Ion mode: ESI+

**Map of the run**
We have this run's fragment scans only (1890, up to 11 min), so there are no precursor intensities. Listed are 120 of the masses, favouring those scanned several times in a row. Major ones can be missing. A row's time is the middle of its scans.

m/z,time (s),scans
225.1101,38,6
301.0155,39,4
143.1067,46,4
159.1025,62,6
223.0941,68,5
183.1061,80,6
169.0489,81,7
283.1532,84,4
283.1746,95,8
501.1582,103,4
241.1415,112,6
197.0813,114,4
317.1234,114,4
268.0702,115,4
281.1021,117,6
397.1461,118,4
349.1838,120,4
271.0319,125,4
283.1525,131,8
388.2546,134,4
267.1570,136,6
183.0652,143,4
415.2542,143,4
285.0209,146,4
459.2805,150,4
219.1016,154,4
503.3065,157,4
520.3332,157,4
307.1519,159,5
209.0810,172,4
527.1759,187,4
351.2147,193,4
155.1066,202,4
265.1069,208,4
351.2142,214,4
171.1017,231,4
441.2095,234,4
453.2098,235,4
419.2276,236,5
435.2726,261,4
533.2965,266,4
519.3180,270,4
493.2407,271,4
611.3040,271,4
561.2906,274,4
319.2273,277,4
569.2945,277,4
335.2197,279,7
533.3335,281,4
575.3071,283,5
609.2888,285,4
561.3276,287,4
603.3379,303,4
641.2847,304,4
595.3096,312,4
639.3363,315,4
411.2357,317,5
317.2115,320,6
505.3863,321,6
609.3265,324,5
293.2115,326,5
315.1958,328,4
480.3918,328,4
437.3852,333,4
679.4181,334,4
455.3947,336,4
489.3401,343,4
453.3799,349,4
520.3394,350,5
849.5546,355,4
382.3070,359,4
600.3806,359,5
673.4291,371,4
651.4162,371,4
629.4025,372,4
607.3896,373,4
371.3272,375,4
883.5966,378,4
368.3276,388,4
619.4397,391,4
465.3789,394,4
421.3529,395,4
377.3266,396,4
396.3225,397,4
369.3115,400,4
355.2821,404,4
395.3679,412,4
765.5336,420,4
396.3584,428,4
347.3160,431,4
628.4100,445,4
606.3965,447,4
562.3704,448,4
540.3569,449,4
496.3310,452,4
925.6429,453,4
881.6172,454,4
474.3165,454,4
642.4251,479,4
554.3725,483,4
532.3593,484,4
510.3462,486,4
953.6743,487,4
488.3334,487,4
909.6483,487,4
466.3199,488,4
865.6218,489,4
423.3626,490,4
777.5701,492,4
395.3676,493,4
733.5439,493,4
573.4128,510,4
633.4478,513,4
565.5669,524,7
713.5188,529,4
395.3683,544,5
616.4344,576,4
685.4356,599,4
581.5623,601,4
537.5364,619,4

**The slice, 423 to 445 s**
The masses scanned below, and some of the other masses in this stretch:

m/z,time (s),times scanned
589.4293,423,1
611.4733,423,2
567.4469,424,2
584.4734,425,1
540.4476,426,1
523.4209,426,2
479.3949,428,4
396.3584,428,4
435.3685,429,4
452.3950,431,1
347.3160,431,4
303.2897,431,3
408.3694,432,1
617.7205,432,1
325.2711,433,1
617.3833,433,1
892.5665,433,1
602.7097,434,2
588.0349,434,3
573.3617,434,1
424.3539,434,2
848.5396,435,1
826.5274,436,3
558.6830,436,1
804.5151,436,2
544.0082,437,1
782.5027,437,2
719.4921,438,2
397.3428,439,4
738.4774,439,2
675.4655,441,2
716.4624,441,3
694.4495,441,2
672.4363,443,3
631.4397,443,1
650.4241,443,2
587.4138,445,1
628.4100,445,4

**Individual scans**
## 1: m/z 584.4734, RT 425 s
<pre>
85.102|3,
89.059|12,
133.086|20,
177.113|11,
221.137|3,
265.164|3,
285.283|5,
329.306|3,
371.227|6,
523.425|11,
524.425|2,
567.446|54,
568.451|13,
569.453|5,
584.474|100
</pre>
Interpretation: Tentatively CCCCCCCCCCCCCCOCCOCCOCCOCCOCCOCCOCCOCCO or a related isomer (C30H62O9, [M+NH4]+). Class: Organooxygen compounds.
Peak assignments:
- 85.102 C6H13+
- 89.059 C4H9O2+
- 133.086 C6H13O3+
- 177.113 C8H17O4+
- 265.164 C12H25O6+
- 371.227 C16H35O9+
- 567.446 C30H63O9+ (loss of NH3)
- 584.474 C30H66NO9+ (precursor)

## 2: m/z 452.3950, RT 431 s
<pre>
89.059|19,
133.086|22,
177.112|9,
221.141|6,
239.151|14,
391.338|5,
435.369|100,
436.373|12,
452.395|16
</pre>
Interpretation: Tentatively CCCCCCCCCCCCCCOCCOCCOCCOCCOCCO or a related isomer (C24H50O6, [M+NH4]+). Class: Organooxygen compounds.
Peak assignments:
- 435.369 C24H51O6+ (loss of NH3)
- 452.395 C24H54NO6+ (precursor)

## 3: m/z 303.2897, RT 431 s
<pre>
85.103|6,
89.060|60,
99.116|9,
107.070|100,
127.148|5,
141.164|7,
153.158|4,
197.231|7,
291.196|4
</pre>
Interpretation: Ion formula probably C18H39O3+. This scan alone may not settle the call.
Structure candidates for C18H38O3 [M+H]+, most likely first:
- 2-(2-tetradecoxyethoxy)ethanol, CCCCCCCCCCCCCCOCCOCCO, p=10%
- 2-methoxy-3-tetradecoxypropan-1-ol, CCCCCCCCCCCCCCOCC(CO)OC, p=6%
- 2-(2-tetradecan-4-yloxyethoxy)ethanol, CCCCCCCCCCC(CCC)OCCOCCO, p=5%
- 2-(2-tetradecan-7-yloxyethoxy)ethanol, CCCCCCCC(CCCCCC)OCCOCCO, p=3%
- 2-[2-(8-ethyldodecan-6-yloxy)ethoxy]ethanol, CCCCCC(CC(CC)CCCC)OCCOCCO, p=3%
- none of these, p=73%
Peak assignments:
- 99.116 C7H15+
- 107.070 C4H11O3+
- 127.148 C9H19+
- 141.164 C10H21+

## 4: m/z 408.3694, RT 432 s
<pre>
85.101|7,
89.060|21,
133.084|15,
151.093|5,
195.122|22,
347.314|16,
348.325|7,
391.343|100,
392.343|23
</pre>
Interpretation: Losses from the precursor: NH3 to 391.343. Small ions: 85.101 C6H13+.

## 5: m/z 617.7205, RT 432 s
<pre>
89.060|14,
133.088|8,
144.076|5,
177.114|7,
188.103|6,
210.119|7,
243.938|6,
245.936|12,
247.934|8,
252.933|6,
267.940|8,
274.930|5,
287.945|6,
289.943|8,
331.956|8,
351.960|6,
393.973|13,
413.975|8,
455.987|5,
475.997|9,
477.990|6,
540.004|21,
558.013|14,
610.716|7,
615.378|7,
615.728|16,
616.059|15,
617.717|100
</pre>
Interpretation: Reads as inorganic or metal-containing ion. This scan alone may not settle the call.

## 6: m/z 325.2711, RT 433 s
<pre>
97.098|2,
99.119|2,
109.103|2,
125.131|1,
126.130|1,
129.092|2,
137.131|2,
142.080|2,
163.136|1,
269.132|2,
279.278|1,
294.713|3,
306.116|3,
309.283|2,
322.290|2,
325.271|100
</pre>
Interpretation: Ion formula probably C18H38NaO3+. Another ion of the same compound would help confirm this.

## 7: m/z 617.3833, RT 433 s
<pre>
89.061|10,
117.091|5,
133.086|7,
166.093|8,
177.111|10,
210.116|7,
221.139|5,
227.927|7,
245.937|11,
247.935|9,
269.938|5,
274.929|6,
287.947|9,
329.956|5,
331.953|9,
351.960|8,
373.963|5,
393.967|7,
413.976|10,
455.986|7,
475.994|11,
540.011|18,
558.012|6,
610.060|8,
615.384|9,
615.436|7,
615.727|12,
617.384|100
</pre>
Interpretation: Small ions: 133.086 C6H13O3+, 117.091 C6H13O2+. Often a marker: 133.086 (polyethylene glycol unit); isomers are possible.

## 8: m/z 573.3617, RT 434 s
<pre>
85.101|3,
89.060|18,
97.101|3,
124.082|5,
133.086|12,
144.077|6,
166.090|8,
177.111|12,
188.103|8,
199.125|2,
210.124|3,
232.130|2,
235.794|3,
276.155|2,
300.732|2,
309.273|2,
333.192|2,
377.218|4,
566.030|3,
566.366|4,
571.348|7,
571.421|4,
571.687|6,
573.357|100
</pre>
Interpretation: Small ions: 144.077 C5H10N3O2+, 133.086 C6H13O3+, 97.101 C7H13+, 89.060 C4H9O2+, 85.101 C6H13+. Often a marker: 133.086 (polyethylene glycol unit), 89.060 (polyethylene glycol unit); isomers are possible.

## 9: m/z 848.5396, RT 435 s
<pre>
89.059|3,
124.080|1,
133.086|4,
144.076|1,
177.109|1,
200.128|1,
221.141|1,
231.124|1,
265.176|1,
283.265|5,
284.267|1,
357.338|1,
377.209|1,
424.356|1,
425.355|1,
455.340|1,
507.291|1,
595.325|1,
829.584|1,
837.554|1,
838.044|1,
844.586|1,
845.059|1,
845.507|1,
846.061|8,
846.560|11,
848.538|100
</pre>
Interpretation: Small ions: 133.086 C6H13O3+, 89.059 C4H9O2+. Often a marker: 133.086 (polyethylene glycol unit), 89.059 (polyethylene glycol unit); isomers are possible.

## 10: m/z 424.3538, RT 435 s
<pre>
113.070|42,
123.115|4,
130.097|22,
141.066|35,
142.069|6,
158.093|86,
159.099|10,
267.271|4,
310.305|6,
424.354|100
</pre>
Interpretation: Ion formula probably C24H46N3O3+. This scan alone may not settle the call.
Peak assignments:
- 113.070 C5H9N2O+
- 130.097 C5H12N3O+
- 141.066 C6H9N2O2+
- 158.093 C6H12N3O2+
- 424.354 C24H46N3O3+ (precursor)

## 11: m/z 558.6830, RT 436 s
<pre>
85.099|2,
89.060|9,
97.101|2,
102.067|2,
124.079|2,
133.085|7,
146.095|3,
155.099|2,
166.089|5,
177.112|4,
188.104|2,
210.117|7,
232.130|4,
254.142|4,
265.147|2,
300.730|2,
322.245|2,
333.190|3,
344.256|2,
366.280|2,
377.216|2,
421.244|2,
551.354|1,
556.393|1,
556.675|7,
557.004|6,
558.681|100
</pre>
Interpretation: Small ions: 97.101 C7H13+, 89.060 C4H9O2+. Often a marker: 89.060 (polyethylene glycol unit); isomers are possible.

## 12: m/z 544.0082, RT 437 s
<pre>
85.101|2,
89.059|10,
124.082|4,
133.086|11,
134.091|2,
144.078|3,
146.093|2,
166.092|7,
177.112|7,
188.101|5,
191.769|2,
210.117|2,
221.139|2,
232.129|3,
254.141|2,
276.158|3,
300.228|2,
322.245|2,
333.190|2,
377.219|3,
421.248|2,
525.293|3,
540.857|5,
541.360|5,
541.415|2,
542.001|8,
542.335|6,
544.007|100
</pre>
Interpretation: Small ions: 133.086 C6H13O3+, 89.059 C4H9O2+, 85.101 C6H13+. Often a marker: 133.086 (polyethylene glycol unit), 89.059 (polyethylene glycol unit); isomers are possible.

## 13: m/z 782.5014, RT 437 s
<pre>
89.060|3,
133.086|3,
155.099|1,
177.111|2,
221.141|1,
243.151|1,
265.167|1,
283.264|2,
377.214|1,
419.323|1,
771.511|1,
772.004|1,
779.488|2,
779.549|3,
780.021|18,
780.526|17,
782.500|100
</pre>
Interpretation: Small ions: 133.086 C6H13O3+, 89.060 C4H9O2+. Often a marker: 133.086 (polyethylene glycol unit), 89.060 (polyethylene glycol unit); isomers are possible.

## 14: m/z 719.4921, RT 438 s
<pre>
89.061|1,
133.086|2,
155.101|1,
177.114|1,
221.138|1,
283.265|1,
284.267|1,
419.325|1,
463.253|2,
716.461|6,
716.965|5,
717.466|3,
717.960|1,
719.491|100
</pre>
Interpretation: Ion formula probably C36H72NaO12+.

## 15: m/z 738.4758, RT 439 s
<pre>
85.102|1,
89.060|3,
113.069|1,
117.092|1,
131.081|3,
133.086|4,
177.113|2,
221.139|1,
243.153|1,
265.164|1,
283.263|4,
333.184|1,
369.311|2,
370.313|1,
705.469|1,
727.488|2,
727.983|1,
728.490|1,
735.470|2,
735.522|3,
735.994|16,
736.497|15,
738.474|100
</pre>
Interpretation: Small ions: 133.086 C6H13O3+, 131.081 C5H11N2O2+, 89.060 C4H9O2+, 85.102 C6H13+. Often a marker: 133.086 (polyethylene glycol unit), 89.060 (polyethylene glycol unit); isomers are possible.

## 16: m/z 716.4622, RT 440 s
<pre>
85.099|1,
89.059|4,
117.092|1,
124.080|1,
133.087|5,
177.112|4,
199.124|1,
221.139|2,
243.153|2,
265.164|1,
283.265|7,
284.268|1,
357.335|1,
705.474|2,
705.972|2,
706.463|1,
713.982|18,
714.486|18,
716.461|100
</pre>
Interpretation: Ion formula probably C34H70NO12S+. This scan alone may not settle the call.

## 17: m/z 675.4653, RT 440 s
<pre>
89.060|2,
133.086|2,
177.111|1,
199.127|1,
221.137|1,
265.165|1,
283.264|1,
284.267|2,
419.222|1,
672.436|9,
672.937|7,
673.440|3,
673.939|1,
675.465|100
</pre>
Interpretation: Ion formula probably C34H68NaO11+.

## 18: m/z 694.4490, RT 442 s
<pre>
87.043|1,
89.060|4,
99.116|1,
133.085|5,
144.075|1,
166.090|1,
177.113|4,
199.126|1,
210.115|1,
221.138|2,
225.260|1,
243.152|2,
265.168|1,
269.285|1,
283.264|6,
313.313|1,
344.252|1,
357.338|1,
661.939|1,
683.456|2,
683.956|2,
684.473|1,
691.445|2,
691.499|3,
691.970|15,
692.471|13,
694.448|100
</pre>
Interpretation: Small ions: 133.085 C6H13O3+, 89.060 C4H9O2+, 87.043 C4H7O2+. Often a marker: 133.085 (polyethylene glycol unit), 89.060 (polyethylene glycol unit); isomers are possible.

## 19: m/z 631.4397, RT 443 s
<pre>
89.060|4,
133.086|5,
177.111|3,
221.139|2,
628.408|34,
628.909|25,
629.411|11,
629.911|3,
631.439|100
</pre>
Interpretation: Ion formula probably C32H64NaO10+.

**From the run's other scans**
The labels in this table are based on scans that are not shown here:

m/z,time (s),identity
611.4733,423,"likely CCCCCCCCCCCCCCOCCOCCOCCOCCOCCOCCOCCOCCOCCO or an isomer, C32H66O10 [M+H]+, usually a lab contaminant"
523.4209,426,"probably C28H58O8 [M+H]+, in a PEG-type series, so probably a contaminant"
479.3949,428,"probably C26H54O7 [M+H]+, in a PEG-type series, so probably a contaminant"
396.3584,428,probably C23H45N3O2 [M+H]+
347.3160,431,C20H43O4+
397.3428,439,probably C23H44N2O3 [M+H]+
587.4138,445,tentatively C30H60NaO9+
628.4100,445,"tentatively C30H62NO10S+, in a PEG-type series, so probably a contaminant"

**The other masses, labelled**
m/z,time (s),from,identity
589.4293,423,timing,"probably [M+Na]+ of the molecule that gives 584.4734 (tentatively CCCCCCCCCCCCCCOCCOCCOCCOCCOCCOCCOCCOCCO or an isomer), usually a lab contaminant"
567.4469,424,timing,"probably [M+H]+ of the molecule that gives 584.4734 (tentatively CCCCCCCCCCCCCCOCCOCCOCCOCCOCCOCCOCCOCCO or an isomer), usually a lab contaminant"
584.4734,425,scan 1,"tentatively CCCCCCCCCCCCCCOCCOCCOCCOCCOCCOCCOCCOCCO or an isomer, C30H62O9 [M+NH4]+, usually a lab contaminant"
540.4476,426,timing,"probably [M+NH4]+ of the molecule that gives 523.4209 (C28H58O8), in a PEG-type series, so probably a contaminant"
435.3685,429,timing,"probably [M+H]+ of the molecule that gives 452.3950 (tentatively CCCCCCCCCCCCCCOCCOCCOCCOCCOCCO or an isomer), usually a lab contaminant"
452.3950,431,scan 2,"tentatively CCCCCCCCCCCCCCOCCOCCOCCOCCOCCO or an isomer, C24H50O6 [M+NH4]+, usually a lab contaminant"
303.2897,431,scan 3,tentatively C18H39O3+
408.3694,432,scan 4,unknown
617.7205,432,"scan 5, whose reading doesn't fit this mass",unknown
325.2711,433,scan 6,tentatively C18H38NaO3+
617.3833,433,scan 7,unknown
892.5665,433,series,"probably a PEG-type polymer or detergent, one of a series 44.026 Da apart in neutral mass"
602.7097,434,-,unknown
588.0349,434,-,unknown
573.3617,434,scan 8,unknown
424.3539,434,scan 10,tentatively C24H46N3O3+
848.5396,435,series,"probably a PEG-type polymer or detergent, one of a series 44.026 Da apart in neutral mass"
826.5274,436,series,"probably a PEG-type polymer or detergent, one of a series 44.026 Da apart in neutral mass"
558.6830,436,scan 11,unknown
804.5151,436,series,"probably a PEG-type polymer or detergent, one of a series 44.026 Da apart in neutral mass"
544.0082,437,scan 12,unknown
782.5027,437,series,"probably a PEG-type polymer or detergent, one of a series 44.026 Da apart in neutral mass"
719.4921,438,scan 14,tentatively C36H72NaO12+
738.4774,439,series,"probably a PEG-type polymer or detergent, one of a series 44.026 Da apart in neutral mass"
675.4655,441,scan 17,tentatively C34H68NaO11+
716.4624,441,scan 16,"tentatively C34H70NO12S+, in a PEG-type series, so probably a contaminant"
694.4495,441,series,"probably a PEG-type polymer or detergent, one of a series 44.026 Da apart in neutral mass"
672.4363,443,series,"probably a PEG-type polymer or detergent, one of a series 44.026 Da apart in neutral mass"
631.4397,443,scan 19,tentatively C32H64NaO10+
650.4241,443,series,"probably a PEG-type polymer or detergent, one of a series 44.026 Da apart in neutral mass"

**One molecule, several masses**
- At 425 s, 3 masses probably come from one molecule, tentatively CCCCCCCCCCCCCCOCCOCCOCCOCCOCCOCCOCCOCCO or an isomer (C30H62O9), usually a lab contaminant: 584.4734 [M+NH4]+, 567.4469 [M+H]+ and 589.4293 [M+Na]+.
- At 426 s, 2 masses probably come from one molecule, C28H58O8, in a PEG-type series, so probably a contaminant: 523.4209 [M+H]+ and 540.4476 [M+NH4]+.
- At 431 s, 2 masses probably come from one molecule, tentatively CCCCCCCCCCCCCCOCCOCCOCCOCCOCCO or an isomer (C24H50O6), usually a lab contaminant: 452.3950 [M+NH4]+ and 435.3685 [M+H]+.